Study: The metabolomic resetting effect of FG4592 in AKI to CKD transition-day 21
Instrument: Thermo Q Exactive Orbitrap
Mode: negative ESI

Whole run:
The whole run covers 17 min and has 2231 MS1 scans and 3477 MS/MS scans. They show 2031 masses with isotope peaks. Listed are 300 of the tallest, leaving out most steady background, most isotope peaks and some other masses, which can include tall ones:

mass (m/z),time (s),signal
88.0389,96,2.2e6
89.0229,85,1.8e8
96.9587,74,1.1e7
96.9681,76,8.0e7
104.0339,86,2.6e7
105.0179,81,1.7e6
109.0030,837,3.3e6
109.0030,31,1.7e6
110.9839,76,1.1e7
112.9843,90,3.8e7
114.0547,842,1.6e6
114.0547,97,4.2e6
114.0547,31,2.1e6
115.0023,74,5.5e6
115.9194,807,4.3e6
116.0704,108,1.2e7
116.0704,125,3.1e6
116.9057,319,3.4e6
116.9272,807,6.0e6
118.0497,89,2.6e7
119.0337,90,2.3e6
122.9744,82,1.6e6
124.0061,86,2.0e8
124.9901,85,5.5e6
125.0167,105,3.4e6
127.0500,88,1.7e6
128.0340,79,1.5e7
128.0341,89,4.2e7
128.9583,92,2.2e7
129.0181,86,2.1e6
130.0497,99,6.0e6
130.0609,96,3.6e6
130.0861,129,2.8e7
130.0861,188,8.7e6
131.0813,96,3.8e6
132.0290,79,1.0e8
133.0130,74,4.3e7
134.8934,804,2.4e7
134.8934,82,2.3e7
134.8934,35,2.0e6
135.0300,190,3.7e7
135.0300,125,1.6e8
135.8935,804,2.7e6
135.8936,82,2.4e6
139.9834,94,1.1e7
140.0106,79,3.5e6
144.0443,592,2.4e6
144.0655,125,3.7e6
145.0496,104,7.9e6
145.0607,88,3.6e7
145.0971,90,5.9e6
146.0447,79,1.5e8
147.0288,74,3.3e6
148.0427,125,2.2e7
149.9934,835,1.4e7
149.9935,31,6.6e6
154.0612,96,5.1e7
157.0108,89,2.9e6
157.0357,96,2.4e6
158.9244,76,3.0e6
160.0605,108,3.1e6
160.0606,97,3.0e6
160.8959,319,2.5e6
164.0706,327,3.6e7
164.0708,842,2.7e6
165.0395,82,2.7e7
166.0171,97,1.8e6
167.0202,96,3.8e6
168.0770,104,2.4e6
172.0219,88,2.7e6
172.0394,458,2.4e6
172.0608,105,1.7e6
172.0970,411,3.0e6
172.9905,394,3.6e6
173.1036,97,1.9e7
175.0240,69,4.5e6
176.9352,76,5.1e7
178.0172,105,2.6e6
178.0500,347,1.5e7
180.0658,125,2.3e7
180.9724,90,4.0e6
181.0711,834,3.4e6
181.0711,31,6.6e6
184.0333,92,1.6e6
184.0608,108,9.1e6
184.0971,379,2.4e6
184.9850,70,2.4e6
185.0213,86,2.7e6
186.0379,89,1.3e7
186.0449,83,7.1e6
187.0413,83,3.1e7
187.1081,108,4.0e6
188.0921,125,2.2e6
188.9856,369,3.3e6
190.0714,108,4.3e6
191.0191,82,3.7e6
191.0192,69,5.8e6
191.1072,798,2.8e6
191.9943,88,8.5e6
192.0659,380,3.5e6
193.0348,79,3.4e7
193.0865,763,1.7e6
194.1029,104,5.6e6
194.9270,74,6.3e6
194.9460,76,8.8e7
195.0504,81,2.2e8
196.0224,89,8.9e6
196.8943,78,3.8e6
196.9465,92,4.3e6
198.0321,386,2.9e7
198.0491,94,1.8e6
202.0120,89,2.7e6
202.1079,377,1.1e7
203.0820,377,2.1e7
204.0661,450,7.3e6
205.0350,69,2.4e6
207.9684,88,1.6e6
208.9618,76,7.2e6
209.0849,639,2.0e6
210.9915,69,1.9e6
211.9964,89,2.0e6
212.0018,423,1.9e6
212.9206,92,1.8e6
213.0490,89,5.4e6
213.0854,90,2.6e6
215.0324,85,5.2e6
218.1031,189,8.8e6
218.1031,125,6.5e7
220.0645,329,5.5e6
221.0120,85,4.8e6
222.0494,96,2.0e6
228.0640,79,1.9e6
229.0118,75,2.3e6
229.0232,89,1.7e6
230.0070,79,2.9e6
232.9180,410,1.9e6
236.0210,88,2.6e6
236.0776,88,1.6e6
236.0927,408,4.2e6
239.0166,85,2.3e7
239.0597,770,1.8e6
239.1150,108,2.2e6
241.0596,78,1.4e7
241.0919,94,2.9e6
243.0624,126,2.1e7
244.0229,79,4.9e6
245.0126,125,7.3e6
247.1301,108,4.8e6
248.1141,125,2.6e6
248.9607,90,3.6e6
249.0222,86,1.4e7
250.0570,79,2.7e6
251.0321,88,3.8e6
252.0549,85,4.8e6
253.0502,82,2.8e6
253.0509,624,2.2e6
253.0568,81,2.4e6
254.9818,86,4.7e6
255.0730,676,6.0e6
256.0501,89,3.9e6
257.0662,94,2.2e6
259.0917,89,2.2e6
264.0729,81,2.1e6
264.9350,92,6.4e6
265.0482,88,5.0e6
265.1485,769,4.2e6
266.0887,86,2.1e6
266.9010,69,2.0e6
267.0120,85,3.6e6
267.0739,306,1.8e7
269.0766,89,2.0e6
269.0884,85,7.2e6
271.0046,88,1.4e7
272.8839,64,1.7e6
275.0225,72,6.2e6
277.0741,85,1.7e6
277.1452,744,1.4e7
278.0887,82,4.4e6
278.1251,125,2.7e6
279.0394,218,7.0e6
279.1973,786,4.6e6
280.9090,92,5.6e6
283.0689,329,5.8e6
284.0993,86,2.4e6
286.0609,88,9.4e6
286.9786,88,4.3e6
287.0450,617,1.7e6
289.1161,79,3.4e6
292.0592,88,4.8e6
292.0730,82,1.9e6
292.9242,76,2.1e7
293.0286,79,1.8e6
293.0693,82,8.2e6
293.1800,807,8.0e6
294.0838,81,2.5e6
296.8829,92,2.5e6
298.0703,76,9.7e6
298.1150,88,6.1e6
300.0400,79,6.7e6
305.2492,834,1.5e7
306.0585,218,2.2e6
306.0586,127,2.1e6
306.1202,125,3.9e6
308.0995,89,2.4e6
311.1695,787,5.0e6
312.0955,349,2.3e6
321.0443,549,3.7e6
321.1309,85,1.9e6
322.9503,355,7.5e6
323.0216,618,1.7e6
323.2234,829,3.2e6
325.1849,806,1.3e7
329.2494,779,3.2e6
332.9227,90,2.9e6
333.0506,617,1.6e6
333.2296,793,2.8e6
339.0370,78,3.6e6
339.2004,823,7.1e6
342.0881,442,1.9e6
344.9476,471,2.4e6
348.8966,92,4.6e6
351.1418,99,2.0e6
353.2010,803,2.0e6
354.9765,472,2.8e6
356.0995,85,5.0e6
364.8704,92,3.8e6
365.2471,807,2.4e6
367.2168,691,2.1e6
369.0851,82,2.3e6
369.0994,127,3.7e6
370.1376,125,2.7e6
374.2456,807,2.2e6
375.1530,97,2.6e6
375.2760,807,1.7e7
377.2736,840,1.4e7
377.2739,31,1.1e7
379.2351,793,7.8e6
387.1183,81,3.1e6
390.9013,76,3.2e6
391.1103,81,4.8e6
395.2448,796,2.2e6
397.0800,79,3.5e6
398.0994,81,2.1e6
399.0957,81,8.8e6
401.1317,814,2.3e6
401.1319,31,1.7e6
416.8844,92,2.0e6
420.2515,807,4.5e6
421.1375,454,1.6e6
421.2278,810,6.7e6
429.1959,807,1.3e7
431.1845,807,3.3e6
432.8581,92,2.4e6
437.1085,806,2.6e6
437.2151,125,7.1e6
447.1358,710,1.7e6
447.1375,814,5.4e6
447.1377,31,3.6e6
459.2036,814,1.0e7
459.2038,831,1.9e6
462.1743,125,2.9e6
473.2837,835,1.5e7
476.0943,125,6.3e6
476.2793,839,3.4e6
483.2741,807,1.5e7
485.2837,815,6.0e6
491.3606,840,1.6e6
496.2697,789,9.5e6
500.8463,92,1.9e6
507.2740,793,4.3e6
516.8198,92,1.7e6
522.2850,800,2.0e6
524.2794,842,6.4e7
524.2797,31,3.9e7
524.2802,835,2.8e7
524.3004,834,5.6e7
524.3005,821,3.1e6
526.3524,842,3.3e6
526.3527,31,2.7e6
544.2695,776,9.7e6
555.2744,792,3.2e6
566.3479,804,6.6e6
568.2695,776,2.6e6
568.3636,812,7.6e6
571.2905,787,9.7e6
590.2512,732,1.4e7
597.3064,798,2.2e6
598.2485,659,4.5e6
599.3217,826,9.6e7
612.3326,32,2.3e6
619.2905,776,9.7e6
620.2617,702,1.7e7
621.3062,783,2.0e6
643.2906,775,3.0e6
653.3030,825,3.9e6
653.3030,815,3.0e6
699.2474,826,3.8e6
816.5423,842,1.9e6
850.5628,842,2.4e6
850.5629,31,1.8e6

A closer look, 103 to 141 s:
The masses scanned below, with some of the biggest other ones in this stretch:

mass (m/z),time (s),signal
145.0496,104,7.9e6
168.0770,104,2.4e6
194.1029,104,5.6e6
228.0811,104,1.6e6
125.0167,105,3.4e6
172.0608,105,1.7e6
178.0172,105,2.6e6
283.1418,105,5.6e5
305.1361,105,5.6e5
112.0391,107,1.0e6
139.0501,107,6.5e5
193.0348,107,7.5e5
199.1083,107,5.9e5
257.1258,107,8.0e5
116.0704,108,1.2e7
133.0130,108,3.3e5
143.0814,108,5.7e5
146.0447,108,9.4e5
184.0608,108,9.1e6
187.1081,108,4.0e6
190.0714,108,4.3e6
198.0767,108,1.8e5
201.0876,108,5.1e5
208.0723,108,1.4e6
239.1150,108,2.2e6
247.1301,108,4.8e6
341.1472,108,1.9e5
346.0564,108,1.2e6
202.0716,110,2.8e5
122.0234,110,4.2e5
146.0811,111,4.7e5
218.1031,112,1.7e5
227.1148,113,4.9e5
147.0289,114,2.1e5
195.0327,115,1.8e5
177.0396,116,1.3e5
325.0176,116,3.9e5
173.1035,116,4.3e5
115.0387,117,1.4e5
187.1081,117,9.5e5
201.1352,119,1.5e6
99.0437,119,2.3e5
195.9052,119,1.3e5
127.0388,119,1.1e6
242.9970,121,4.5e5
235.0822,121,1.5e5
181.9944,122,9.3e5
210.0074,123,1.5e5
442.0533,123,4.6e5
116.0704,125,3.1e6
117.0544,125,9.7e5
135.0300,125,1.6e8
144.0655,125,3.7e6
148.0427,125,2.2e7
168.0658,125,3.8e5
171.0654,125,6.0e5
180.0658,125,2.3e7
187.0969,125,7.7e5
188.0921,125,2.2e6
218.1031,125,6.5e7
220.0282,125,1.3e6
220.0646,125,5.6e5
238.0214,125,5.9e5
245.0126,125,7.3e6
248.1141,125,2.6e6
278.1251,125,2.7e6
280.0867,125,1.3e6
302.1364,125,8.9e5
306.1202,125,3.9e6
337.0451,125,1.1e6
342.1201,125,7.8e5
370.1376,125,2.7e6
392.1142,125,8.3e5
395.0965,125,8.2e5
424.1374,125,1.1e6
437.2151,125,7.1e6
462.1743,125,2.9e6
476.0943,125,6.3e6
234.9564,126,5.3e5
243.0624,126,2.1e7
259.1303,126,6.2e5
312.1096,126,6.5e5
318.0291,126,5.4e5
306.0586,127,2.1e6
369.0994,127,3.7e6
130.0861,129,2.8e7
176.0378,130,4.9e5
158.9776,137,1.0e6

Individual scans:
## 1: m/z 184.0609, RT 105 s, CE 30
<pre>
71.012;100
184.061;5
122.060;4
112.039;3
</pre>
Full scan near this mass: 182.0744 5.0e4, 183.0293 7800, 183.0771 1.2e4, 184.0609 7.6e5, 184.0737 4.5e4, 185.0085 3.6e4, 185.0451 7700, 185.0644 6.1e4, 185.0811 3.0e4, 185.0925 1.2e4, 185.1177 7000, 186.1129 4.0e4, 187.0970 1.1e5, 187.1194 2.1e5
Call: Ion formula C8H10NO4-; adduct and structure open.
Peak formulas, by exact mass:
184.061: precursor
71.012: C3H3O2-

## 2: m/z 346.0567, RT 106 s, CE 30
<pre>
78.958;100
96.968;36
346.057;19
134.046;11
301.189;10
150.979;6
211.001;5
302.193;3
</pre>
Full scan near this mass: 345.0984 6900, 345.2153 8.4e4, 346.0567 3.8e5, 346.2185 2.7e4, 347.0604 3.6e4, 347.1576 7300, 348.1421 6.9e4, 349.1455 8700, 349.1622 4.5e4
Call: Neutral formula C10H14N5O7P ([M-H]-); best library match adenosine 5'-monophosphate, SMILES c1nc2c(N)ncnc2n1C1OC(COP(=O)(O)O)C(O)C1O. The isomer 3'-AMP (Nc1ncnc2c1ncn2C1OC(CO)C(OP(=O)(O)O)C1O) fits about as well. Class: Nucleosides, nucleotides, and analogues / Purine nucleotides.
Peak formulas, by exact mass:
346.057: precursor
96.968: H2O4P-
78.958: O3P-

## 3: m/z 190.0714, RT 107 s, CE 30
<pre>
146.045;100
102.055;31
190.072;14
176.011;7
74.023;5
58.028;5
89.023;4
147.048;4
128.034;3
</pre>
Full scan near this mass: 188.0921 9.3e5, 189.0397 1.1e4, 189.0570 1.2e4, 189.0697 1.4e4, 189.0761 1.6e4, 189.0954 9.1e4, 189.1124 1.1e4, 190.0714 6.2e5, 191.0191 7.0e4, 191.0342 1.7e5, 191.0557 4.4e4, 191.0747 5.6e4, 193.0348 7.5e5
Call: Ion formula C7H12NO5-; adduct and structure open. Class: Carboxylic acids and derivatives.
Peak formulas, by exact mass:
190.072: precursor
146.045: C5H8NO4- (loss of C2H4O)
102.055: C4H8NO2- (loss of C3H4O3)
74.023: C2H4NO2-
58.028: C2H4NO-

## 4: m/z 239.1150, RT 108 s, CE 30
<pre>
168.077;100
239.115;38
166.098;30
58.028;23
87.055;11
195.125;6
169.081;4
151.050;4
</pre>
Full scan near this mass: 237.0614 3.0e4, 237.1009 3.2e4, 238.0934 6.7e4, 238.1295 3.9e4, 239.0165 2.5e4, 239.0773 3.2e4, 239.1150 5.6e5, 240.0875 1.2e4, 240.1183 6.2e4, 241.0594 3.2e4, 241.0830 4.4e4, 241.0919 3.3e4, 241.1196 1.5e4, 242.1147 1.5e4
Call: C10H16N4O3, seen as [M-H]-. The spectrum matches Anserine, Cn1cncc1CC(NC(=O)CCN)C(=O)O (MSI level 2).
Peak formulas, by exact mass:
239.115: precursor
195.125: C9H15N4O- (loss of CO2)
168.077: C7H10N3O2- (loss of C3H5NO)
166.098: C8H12N3O- (loss of C2H3NO2)
151.050: C7H7N2O2- (loss of C3H8N2O)
87.055: C3H7N2O-
58.028: C2H4NO-

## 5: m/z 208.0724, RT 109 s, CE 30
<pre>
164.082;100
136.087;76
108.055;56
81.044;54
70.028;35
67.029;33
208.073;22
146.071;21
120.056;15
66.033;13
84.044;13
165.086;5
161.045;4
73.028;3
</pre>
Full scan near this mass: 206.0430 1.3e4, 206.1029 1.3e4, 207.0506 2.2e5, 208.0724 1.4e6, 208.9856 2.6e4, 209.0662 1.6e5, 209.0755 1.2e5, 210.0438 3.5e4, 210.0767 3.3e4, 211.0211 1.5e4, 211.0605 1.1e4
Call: Ion C9H10N3O3-, likely [M-H]- of C9H11N3O3; structure open. Class: Carboxylic acids and derivatives.
Chance of each structure for C9H11N3O3 [M-H]-:
O=CC=CNC(Cc1cnc[nH]1)C(=O)O (in silico) (0.14)
other (0.86)
Peak formulas, by exact mass:
208.073: precursor
164.082: C8H10N3O- (loss of CO2)
146.071: C8H8N3- (loss of CH2O3)
136.087: C7H10N3- (loss of C2O3)
120.056: C6H6N3- (loss of C3H4O3)
108.055: C5H6N3-
84.044: C4H6NO-
81.044: C4H5N2-
70.028: C3H4NO-
67.029: C3H3N2-
66.033: C4H4N-

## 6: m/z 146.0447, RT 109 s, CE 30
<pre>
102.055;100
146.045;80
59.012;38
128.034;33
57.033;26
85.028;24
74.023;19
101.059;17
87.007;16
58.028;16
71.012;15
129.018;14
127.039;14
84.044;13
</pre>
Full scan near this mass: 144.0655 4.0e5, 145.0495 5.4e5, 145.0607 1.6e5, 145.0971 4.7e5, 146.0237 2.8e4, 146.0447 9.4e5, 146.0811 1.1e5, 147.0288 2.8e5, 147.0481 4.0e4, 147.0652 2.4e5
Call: Comes out with scan 3, which has this ion among its fragments, so it may be a piece formed before the scan. From this scan alone: Ion formula C5H8NO4-; adduct and structure open. Possibly formed in the source.
Peak formulas, by exact mass:
146.045: precursor
129.018: C5H5O4- (loss of NH3)
128.034: C5H6NO3- (loss of H2O)
102.055: C4H8NO2- (loss of CO2)
87.007: C3H3O3- (loss of C2H5NO)
85.028: C4H5O2- (loss of CH3NO2)
84.044: C4H6NO- (loss of CH2O3)
74.023: C2H4NO2- (loss of C3H4O2)
71.012: C3H3O2- (loss of C2H5NO2)
59.012: C2H3O2- (loss of C3H5NO2)
58.028: C2H4NO- (loss of C3H4O3)
57.033: C3H5O- (loss of C2H3NO3)

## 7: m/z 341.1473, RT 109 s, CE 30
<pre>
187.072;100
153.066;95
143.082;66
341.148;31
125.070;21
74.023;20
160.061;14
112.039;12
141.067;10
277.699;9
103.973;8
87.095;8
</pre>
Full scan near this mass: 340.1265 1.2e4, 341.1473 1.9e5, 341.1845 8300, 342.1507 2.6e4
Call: By mass alone: 74.023 C2H4NO2-. Commonly read as 74.023 (glycinate), though other structures fit. Formula candidates: C12H26N2O7P-, score 0.15. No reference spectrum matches.

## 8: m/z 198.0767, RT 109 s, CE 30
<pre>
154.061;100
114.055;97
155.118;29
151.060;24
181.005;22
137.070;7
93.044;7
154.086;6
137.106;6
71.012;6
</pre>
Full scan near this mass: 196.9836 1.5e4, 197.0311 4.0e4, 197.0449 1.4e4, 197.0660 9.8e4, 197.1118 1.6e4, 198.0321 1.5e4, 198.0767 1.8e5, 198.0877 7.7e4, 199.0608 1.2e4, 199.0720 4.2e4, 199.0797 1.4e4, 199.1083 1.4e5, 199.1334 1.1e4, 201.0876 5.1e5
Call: Formula candidates: C9H12NO4-, score 0.88. Top candidate: [M-H]- of C9H13NO4. If C9H12NO4-: fragments: 154.086 C8H12NO2-, 114.055 C5H8NO2-, 71.012 C3H3O2-. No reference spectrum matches.

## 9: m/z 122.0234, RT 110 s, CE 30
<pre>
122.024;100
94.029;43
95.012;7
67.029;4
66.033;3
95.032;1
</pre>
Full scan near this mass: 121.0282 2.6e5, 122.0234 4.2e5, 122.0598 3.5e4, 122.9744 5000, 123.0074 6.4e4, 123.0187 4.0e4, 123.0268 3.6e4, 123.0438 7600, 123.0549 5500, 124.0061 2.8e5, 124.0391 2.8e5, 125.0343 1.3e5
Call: Ion C6H4NO2-, likely [M-H]- of C6H5NO2; structure open.
Peak formulas, by exact mass:
122.024: precursor
95.012: C5H3O2- (loss of HCN)
94.029: C5H4NO- (loss of CO)
66.033: C4H4N- (loss of C2O2)

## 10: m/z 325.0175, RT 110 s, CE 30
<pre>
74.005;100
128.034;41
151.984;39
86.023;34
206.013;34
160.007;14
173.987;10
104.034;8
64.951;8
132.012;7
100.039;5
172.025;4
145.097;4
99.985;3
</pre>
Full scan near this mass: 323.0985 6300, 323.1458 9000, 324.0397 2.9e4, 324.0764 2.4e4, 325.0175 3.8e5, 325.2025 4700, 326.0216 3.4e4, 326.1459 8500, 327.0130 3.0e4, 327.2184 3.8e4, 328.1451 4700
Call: Ion C9H13N2O7S2-, likely [M-H]- of C9H14N2O7S2; structure open. Class: Carboxylic acids and derivatives.
Chance of each structure for C9H14N2O7S2 [M-H]-:
COC(=O)C(=O)NC(CSSCC(N)C(=O)O)C(=O)O (in silico) (0.13)
COC(=O)C(CSSCC(N)C(=O)O)NC(=O)C(=O)O (in silico) (0.03)
other (0.84)
Peak formulas, by exact mass:
206.013: C6H8NO5S-
173.987: C5H4NO4S-
160.007: C5H6NO3S-
132.012: C4H6NO2S-
128.034: C5H6NO3-
104.034: C3H6NO3-
100.039: C4H6NO2-
86.023: C3H4NO2-
74.005: C2H4NS-
64.951: HS2-

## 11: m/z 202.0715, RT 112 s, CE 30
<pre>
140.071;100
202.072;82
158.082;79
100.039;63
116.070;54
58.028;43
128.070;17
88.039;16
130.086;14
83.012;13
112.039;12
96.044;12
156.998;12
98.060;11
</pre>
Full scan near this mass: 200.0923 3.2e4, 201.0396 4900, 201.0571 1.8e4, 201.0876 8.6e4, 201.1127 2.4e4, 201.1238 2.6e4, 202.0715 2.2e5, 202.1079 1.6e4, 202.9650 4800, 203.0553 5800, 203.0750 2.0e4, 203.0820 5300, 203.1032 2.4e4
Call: Ion formula C8H12NO5-; adduct and structure open.
Peak formulas, by exact mass:
202.072: precursor
158.082: C7H12NO3- (loss of CO2)
140.071: C7H10NO2- (loss of CH2O3)
130.086: C6H12NO2- (loss of C2O3)
128.070: C6H10NO2- (loss of C2H2O3)
116.070: C5H10NO2- (loss of C3H2O3)
112.039: C5H6NO2- (loss of C3H6O3)
100.039: C4H6NO2-
98.060: C5H8NO-
96.044: C5H6NO-
88.039: C3H6NO2-
83.012: C4H3O2-
58.028: C2H4NO-

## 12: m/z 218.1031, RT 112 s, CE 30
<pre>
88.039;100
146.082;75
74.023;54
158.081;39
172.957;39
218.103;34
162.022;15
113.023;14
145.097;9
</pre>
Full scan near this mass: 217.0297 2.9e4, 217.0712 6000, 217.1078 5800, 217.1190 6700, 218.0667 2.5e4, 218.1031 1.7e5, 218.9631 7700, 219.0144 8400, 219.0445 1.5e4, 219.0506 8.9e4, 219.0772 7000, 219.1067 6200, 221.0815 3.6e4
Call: Ion formula C9H16NO5-; adduct and structure open.
Peak formulas, by exact mass:
218.103: precursor
158.081: C7H12NO3- (loss of C2H4O2)
146.082: C6H12NO3- (loss of C3H4O2)
113.023: C5H5O3-
88.039: C3H6NO2-
74.023: C2H4NO2-

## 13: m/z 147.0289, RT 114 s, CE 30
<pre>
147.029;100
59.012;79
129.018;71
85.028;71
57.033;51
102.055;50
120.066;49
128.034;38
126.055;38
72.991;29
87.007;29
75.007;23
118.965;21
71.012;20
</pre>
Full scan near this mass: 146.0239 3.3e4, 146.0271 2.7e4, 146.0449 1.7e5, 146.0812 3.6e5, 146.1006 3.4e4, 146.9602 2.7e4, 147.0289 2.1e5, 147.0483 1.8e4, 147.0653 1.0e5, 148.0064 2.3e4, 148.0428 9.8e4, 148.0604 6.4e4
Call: Ion formula C5H7O5-; adduct and structure open.
Peak formulas, by exact mass:
147.029: precursor
129.018: C5H5O4- (loss of H2O)
87.007: C3H3O3- (loss of C2H4O2)
85.028: C4H5O2- (loss of CH2O3)
75.007: C2H3O3- (loss of C3H4O2)
72.991: C2HO3- (loss of C3H6O2)
71.012: C3H3O2- (loss of C2H4O3)
59.012: C2H3O2- (loss of C3H4O3)
57.033: C3H5O- (loss of C2H2O4)

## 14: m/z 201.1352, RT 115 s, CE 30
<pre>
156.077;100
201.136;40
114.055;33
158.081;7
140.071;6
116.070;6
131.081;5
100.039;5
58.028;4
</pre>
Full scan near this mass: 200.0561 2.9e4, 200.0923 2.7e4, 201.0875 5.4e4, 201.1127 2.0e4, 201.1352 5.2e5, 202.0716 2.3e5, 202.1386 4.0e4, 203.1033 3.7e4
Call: Ion C8H17N4O2-, likely [M-H]- of C8H18N4O2; structure open. Class: Carboxylic acids and derivatives.
Chance of each structure for C8H18N4O2 [M-H]-:
N,N-dimethylarginine, [H]N=C(NCCCC(N)C(=O)O)N(C)C (0.14)
other (0.86)
Peak formulas, by exact mass:
201.136: precursor
156.077: C6H10N3O2- (loss of C2H7N)
140.071: C7H10NO2- (loss of CH7N3)
131.081: C5H11N2O2- (loss of C3H6N2)
116.070: C5H10NO2- (loss of C3H7N3)
114.055: C5H8NO2- (loss of C3H9N3)
100.039: C4H6NO2-

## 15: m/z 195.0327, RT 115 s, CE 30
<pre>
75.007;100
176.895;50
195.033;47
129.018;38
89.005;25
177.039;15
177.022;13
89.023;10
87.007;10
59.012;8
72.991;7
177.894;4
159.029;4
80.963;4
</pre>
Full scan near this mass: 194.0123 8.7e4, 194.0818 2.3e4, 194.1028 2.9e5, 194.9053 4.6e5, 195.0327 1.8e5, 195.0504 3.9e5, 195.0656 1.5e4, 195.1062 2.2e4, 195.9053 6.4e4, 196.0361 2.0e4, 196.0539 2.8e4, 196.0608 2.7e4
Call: Ion C6H11O5S-, likely [M-H]- of C6H12O5S; structure open.
Chance of each structure for C6H12O5S [M-H]-:
CSCC(O)C(O)C(O)C(=O)O (in silico) (0.17)
6-methylsulfanyloxane-2,3,4,5-tetrol, CSC1OC(O)C(O)C(O)C1O (0.04)
S-methyl (2R,3R,4R)-2,3,4,5-tetrahydroxypentanethioate, CSC(=O)C(O)C(O)C(O)CO (0.04)
other (0.75)
Peak formulas, by exact mass:
195.033: precursor
177.022: C6H9O4S- (loss of H2O)
129.018: C5H5O4-
89.023: C3H5O3-
89.005: C3H5OS-
87.007: C3H3O3-
75.007: C2H3O3-
72.991: C2HO3-
59.012: C2H3O2-

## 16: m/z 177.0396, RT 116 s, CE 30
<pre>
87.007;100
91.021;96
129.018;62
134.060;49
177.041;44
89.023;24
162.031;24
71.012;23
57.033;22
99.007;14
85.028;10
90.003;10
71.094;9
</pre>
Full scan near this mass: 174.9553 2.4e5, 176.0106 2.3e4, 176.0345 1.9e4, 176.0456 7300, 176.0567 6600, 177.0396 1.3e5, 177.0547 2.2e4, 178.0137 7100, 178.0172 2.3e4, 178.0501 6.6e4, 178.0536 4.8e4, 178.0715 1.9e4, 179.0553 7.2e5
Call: Ion formula C6H9O6-; adduct and structure open.
Peak formulas, by exact mass:
177.041: precursor
129.018: C5H5O4- (loss of CH4O2)
99.007: C4H3O3- (loss of C2H6O3)
89.023: C3H5O3- (loss of C3H4O3)
87.007: C3H3O3- (loss of C3H6O3)
85.028: C4H5O2- (loss of C2H4O4)
71.012: C3H3O2-
57.033: C3H5O-

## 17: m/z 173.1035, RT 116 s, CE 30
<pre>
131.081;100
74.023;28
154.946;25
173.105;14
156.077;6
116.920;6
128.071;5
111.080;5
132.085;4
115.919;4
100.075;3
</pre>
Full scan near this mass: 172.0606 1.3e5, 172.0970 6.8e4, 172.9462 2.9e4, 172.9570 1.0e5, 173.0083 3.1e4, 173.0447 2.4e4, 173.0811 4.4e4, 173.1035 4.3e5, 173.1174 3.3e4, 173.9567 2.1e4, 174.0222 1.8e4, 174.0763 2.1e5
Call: Ion C6H13N4O2-, likely [M-H]- of C6H14N4O2; structure open.
Chance of each structure for C6H14N4O2 [M-H]-:
Arginine, NC(N)=NCCCC(N)C(=O)O (0.37)
2-[3-(diaminomethylideneamino)propylamino]acetic acid, NC(N)=NCCCNCC(=O)O (0.18)
2-amino-4-[carbamimidoyl(methyl)amino]butanoic acid, CN(CCC(N)C(=O)O)C(=N)N (0.05)
2-[1-(diaminomethylideneamino)propylamino]acetic acid, CCC(N=C(N)N)NCC(=O)O (0.03)
other (0.37)
Peak formulas, by exact mass:
173.105: precursor
156.077: C6H10N3O2- (loss of NH3)
131.081: C5H11N2O2- (loss of CH2N2)
74.023: C2H4NO2- (loss of C4H9N3)

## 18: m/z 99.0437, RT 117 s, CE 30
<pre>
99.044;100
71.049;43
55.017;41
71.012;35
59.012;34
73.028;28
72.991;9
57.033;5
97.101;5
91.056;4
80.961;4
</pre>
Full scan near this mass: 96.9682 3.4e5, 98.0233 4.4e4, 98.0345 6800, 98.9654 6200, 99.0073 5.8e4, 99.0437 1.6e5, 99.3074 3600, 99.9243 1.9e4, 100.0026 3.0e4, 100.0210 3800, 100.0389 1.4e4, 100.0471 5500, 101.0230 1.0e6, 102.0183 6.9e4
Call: Tentative composition C5H7O2-. Another ion of the same compound would help confirm this.
Peak formulas, by exact mass:
99.044: precursor
73.028: C3H5O2- (loss of C2H2)
71.049: C4H7O- (loss of CO)
71.012: C3H3O2- (loss of C2H4)
59.012: C2H3O2- (loss of C3H4)
57.033: C3H5O- (loss of C2H2O)
55.017: C3H3O- (loss of C2H4O)

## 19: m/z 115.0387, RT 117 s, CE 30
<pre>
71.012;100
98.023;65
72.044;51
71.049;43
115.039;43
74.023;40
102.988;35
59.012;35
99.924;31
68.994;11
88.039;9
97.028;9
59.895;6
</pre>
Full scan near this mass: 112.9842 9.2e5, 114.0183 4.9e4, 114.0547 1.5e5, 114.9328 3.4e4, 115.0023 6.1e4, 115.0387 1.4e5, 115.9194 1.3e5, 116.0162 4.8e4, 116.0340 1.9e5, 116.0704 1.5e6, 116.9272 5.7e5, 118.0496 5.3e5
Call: Tentative composition C5H7O3-. This spectrum alone may not be enough to confirm it.

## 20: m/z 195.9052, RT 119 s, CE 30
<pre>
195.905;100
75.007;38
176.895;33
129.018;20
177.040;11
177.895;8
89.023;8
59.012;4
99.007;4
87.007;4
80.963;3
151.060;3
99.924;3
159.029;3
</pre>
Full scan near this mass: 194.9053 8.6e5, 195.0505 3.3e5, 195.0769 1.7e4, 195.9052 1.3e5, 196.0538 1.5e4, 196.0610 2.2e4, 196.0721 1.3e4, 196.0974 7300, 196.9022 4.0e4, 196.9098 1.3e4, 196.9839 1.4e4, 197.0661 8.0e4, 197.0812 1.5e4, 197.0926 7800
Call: Mass differences fit H2O to 177.895. No confident formula. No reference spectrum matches.

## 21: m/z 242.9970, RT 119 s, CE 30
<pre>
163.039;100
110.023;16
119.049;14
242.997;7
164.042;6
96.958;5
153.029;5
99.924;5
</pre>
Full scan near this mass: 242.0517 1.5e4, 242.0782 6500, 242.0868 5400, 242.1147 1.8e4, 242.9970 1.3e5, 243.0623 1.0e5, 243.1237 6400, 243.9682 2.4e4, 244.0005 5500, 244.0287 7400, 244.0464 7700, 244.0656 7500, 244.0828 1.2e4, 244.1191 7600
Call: Mass differences fit SO3 to 163.039. Formula candidates: C9H7O6S-, score 0.19. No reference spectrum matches.

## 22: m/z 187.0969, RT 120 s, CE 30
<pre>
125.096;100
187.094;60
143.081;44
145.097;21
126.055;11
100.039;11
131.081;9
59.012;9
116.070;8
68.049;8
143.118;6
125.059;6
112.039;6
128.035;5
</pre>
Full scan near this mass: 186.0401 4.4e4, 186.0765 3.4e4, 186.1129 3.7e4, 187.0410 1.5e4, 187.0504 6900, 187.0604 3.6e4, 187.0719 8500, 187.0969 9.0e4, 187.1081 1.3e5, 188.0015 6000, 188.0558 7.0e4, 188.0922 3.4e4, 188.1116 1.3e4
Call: Ion formula C9H15O4-; adduct and structure open.
Peak formulas, by exact mass:
187.094: precursor
125.096: C8H13O- (loss of CH2O3)
125.059: C7H9O2- (loss of C2H6O2)
59.012: C2H3O2-

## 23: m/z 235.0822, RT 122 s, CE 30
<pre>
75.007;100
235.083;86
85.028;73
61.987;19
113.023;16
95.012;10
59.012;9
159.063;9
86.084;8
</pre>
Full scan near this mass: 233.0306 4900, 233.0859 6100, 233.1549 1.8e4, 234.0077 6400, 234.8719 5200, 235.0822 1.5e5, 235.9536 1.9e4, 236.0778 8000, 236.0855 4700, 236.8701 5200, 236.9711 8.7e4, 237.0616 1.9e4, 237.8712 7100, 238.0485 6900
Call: Ion formula C9H15O7-; adduct and structure open. Class: Organooxygen compounds.
Peak formulas, by exact mass:
235.083: precursor
159.063: C7H11O4- (loss of C2H4O3)
113.023: C5H5O3-
95.012: C5H3O2-
85.028: C4H5O2-
75.007: C2H3O3-
59.012: C2H3O2-

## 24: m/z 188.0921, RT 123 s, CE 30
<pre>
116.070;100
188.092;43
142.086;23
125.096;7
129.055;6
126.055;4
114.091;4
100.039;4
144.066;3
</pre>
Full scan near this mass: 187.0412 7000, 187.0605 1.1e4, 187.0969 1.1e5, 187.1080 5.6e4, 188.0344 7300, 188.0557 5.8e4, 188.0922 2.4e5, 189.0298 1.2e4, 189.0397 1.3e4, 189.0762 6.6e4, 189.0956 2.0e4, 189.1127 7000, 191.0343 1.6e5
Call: Ion formula C8H14NO4-; adduct and structure open.
Peak formulas, by exact mass:
188.092: precursor
142.086: C7H12NO2- (loss of CH2O2)
129.055: C6H9O3- (loss of C2H5NO)
126.055: C6H8NO2- (loss of C2H6O2)
116.070: C5H10NO2- (loss of C3H4O2)
114.091: C6H12NO- (loss of C2H2O3)

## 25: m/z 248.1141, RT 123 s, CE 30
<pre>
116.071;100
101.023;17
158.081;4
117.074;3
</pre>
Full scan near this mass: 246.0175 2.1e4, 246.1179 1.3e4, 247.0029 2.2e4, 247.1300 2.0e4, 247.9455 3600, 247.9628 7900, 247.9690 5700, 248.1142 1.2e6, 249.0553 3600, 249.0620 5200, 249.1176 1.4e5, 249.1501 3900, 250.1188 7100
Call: Ion C10H18NO6-, likely [M-H]- of C10H19NO6; structure open. Class: Carboxylic acids and derivatives.
Chance of each structure for C10H19NO6 [M-H]-:
CC(C)C(NCC(=O)C(O)C(O)CO)C(=O)O (0.22)
other (0.78)
Peak formulas, by exact mass:
158.081: C7H12NO3- (loss of C3H6O3)
116.071: C5H10NO2-
101.023: C4H5O3-

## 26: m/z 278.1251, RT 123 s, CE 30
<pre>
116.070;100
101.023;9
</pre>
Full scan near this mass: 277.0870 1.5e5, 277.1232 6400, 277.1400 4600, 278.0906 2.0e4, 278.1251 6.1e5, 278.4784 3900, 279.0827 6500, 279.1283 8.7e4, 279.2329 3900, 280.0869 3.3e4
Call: Ion C11H20NO7-, likely [M-H]- of C11H21NO7; structure open.
Peak formulas, by exact mass:
116.070: C5H10NO2-
101.023: C4H5O3-

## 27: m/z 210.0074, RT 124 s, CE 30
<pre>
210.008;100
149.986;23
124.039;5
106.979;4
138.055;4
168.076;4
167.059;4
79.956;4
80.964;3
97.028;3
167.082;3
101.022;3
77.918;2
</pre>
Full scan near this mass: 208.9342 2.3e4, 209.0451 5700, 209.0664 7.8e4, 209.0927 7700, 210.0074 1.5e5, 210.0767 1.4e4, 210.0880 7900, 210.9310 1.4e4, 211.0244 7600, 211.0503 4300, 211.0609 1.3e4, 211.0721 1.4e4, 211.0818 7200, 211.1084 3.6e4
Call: Tentative composition C5H8NO6S-. This spectrum alone may not be enough to confirm it.
Peak formulas, by exact mass:
210.008: precursor
149.986: C3H4NO4S- (loss of C2H4O2)
106.979: C2H3O3S-
101.022: C4H5O3-
97.028: C5H5O2-
80.964: HO3S-

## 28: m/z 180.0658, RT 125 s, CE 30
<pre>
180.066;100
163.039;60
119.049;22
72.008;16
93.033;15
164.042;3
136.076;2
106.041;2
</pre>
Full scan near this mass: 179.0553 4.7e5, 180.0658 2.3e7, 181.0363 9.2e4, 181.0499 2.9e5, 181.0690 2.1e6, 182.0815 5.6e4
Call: Level 2: Tyrosine | C9H11NO3 | [M-H]- | NC(Cc1ccc(O)cc1)C(=O)O.
Peak formulas, by exact mass:
180.066: precursor
163.039: C9H7O3- (loss of NH3)
136.076: C8H10NO- (loss of CO2)
119.049: C8H7O- (loss of CH3NO2)
93.033: C6H5O- (loss of C3H5NO2)
72.008: C2H2NO2-

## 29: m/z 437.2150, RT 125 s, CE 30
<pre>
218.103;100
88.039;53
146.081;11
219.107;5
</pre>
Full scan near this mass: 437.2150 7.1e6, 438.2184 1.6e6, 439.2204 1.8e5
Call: Ion formula C18H33N2O10-; adduct and structure open.
Peak formulas, by exact mass:
146.081: C6H12NO3-
88.039: C3H6NO2-

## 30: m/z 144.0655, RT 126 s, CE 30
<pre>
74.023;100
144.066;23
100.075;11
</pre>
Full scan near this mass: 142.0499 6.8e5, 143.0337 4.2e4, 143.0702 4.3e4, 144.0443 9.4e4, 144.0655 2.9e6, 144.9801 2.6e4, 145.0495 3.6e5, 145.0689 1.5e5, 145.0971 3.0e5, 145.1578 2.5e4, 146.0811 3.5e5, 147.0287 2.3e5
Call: Tentative composition C6H10NO3-.
Chance of each structure for C6H11NO3 [M-H]-:
N-Isobutyrylglycine, CC(C)C(=O)NCC(=O)O (0.14)
N-butyrylglycine, CCCC(=O)NCC(=O)O (0.07)
other (0.79)
Peak formulas, by exact mass:
144.066: precursor
100.075: C5H10NO- (loss of CO2)
74.023: C2H4NO2- (loss of C4H6O)

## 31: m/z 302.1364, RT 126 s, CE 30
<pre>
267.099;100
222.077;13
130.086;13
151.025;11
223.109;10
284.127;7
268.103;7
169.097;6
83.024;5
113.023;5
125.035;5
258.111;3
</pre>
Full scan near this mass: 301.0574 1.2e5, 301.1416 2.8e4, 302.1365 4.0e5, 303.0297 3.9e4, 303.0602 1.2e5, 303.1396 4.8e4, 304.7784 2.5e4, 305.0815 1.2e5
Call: Ion C12H20N3O6-, likely [M-H]- of C12H21N3O6; structure open.

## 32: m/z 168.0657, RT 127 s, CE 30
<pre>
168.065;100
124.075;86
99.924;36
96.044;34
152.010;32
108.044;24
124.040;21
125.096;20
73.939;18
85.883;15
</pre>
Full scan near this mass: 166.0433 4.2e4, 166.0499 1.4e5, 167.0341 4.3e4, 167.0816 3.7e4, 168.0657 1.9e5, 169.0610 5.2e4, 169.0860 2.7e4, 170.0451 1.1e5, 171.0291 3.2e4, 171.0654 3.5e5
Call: Tentative composition C8H10NO3-.
Peak formulas, by exact mass:
168.065: precursor
124.075: C7H10NO- (loss of CO2)
124.040: C6H6NO2- (loss of C2H4O)
108.044: C6H6NO- (loss of C2H4O2)
96.044: C5H6NO- (loss of C3H4O2)

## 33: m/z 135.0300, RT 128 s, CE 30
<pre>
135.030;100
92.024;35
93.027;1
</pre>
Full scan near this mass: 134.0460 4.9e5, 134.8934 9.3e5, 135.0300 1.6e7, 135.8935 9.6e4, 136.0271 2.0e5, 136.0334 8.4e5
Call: Ion formula C5H3N4O-; adduct and structure open.
Peak formulas, by exact mass:
135.030: precursor
92.024: C4H2N3- (loss of HNCO)

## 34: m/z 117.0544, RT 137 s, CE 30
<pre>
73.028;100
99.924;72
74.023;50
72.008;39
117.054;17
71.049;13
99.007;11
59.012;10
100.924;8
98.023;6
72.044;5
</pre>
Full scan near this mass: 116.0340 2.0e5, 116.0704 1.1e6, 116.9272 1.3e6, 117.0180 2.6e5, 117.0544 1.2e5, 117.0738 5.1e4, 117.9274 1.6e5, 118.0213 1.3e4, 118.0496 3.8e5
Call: Tentative composition C5H9O3-. The spectrum may be mixed.

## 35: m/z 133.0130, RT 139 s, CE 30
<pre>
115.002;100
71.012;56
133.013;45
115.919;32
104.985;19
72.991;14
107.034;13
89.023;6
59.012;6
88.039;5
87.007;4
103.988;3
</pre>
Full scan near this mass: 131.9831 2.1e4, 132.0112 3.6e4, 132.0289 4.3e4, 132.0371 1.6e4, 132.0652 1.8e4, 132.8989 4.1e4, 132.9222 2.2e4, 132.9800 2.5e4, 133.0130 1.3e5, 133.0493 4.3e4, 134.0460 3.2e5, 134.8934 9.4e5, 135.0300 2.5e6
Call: Ion formula C4H5O5-; adduct and structure open.
Peak formulas, by exact mass:
133.013: precursor
115.002: C4H3O4- (loss of H2O)
89.023: C3H5O3- (loss of CO2)
87.007: C3H3O3- (loss of CH2O2)
72.991: C2HO3- (loss of C2H4O2)
71.012: C3H3O2- (loss of CH2O3)
59.012: C2H3O2- (loss of C2H2O3)

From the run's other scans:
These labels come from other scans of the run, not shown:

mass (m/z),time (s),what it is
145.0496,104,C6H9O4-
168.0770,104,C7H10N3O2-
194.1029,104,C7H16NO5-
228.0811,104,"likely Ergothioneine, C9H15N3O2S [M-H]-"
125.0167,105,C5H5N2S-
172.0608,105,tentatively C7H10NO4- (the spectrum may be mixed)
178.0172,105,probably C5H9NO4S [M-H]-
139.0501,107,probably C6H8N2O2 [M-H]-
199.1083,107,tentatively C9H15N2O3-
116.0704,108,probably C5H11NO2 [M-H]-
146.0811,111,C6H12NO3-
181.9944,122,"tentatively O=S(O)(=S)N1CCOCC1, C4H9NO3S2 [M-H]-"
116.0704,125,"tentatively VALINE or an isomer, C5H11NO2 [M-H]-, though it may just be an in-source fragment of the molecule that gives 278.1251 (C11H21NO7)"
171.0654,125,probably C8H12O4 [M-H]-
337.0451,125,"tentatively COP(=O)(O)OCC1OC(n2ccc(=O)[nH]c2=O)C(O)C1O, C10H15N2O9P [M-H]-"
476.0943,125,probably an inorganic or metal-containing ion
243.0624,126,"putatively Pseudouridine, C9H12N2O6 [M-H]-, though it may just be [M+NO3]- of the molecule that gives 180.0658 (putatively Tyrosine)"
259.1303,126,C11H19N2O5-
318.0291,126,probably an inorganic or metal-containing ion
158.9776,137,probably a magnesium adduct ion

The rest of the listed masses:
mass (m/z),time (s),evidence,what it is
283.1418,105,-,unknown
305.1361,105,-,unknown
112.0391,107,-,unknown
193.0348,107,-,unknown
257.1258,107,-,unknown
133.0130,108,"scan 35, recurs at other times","C4H5O5- (perhaps background, or a peak's tail)"
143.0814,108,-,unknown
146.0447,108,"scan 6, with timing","C5H8NO4-, probably an in-source fragment of the molecule that gives 190.0714 (C7H12NO5-)"
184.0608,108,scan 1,C8H10NO4-
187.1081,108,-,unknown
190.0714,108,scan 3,C7H12NO5-
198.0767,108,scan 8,unknown
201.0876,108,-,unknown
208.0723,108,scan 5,probably C9H11N3O3 [M-H]-
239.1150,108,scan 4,"putatively Anserine, C10H16N4O3 [M-H]-"
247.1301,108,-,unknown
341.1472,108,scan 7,unknown
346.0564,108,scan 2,"putatively adenosine 5'-monophosphate or an isomer, C10H14N5O7P [M-H]-"
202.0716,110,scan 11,C8H12NO5-
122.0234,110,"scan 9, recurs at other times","probably C6H5NO2 [M-H]- (perhaps background, or a peak's tail)"
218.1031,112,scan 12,C9H16NO5-
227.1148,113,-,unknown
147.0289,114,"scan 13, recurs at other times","C5H7O5- (perhaps background, or a peak's tail)"
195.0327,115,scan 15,probably C6H12O5S [M-H]-
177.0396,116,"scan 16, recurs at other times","C6H9O6- (perhaps background, or a peak's tail)"
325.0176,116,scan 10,probably C9H14N2O7S2 [M-H]-
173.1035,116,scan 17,probably C6H14N4O2 [M-H]-
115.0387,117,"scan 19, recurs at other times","tentatively C5H7O3- (perhaps background, or a peak's tail)"
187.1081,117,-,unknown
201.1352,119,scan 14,probably C8H18N4O2 [M-H]-
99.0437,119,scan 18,tentatively C5H7O2-
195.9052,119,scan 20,unknown
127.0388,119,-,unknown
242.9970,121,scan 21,unknown
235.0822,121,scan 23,C9H15O7-
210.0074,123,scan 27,tentatively C5H8NO6S-
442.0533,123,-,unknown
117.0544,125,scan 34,tentatively C5H9O3- (the spectrum may be mixed)
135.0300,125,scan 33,C5H3N4O-
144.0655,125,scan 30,tentatively C6H10NO3-
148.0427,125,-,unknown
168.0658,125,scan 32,tentatively C8H10NO3-
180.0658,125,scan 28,"putatively Tyrosine, C9H11NO3 [M-H]-"
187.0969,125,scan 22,C9H15O4-
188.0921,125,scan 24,C8H14NO4-
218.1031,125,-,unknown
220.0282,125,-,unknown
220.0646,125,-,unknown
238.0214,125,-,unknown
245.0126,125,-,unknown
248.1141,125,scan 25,probably C10H19NO6 [M-H]-
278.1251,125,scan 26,probably C11H21NO7 [M-H]-
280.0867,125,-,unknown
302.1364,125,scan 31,probably C12H21N3O6 [M-H]-
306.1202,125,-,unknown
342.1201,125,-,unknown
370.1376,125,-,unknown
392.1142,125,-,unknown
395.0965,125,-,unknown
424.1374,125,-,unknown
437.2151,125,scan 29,C18H33N2O10-
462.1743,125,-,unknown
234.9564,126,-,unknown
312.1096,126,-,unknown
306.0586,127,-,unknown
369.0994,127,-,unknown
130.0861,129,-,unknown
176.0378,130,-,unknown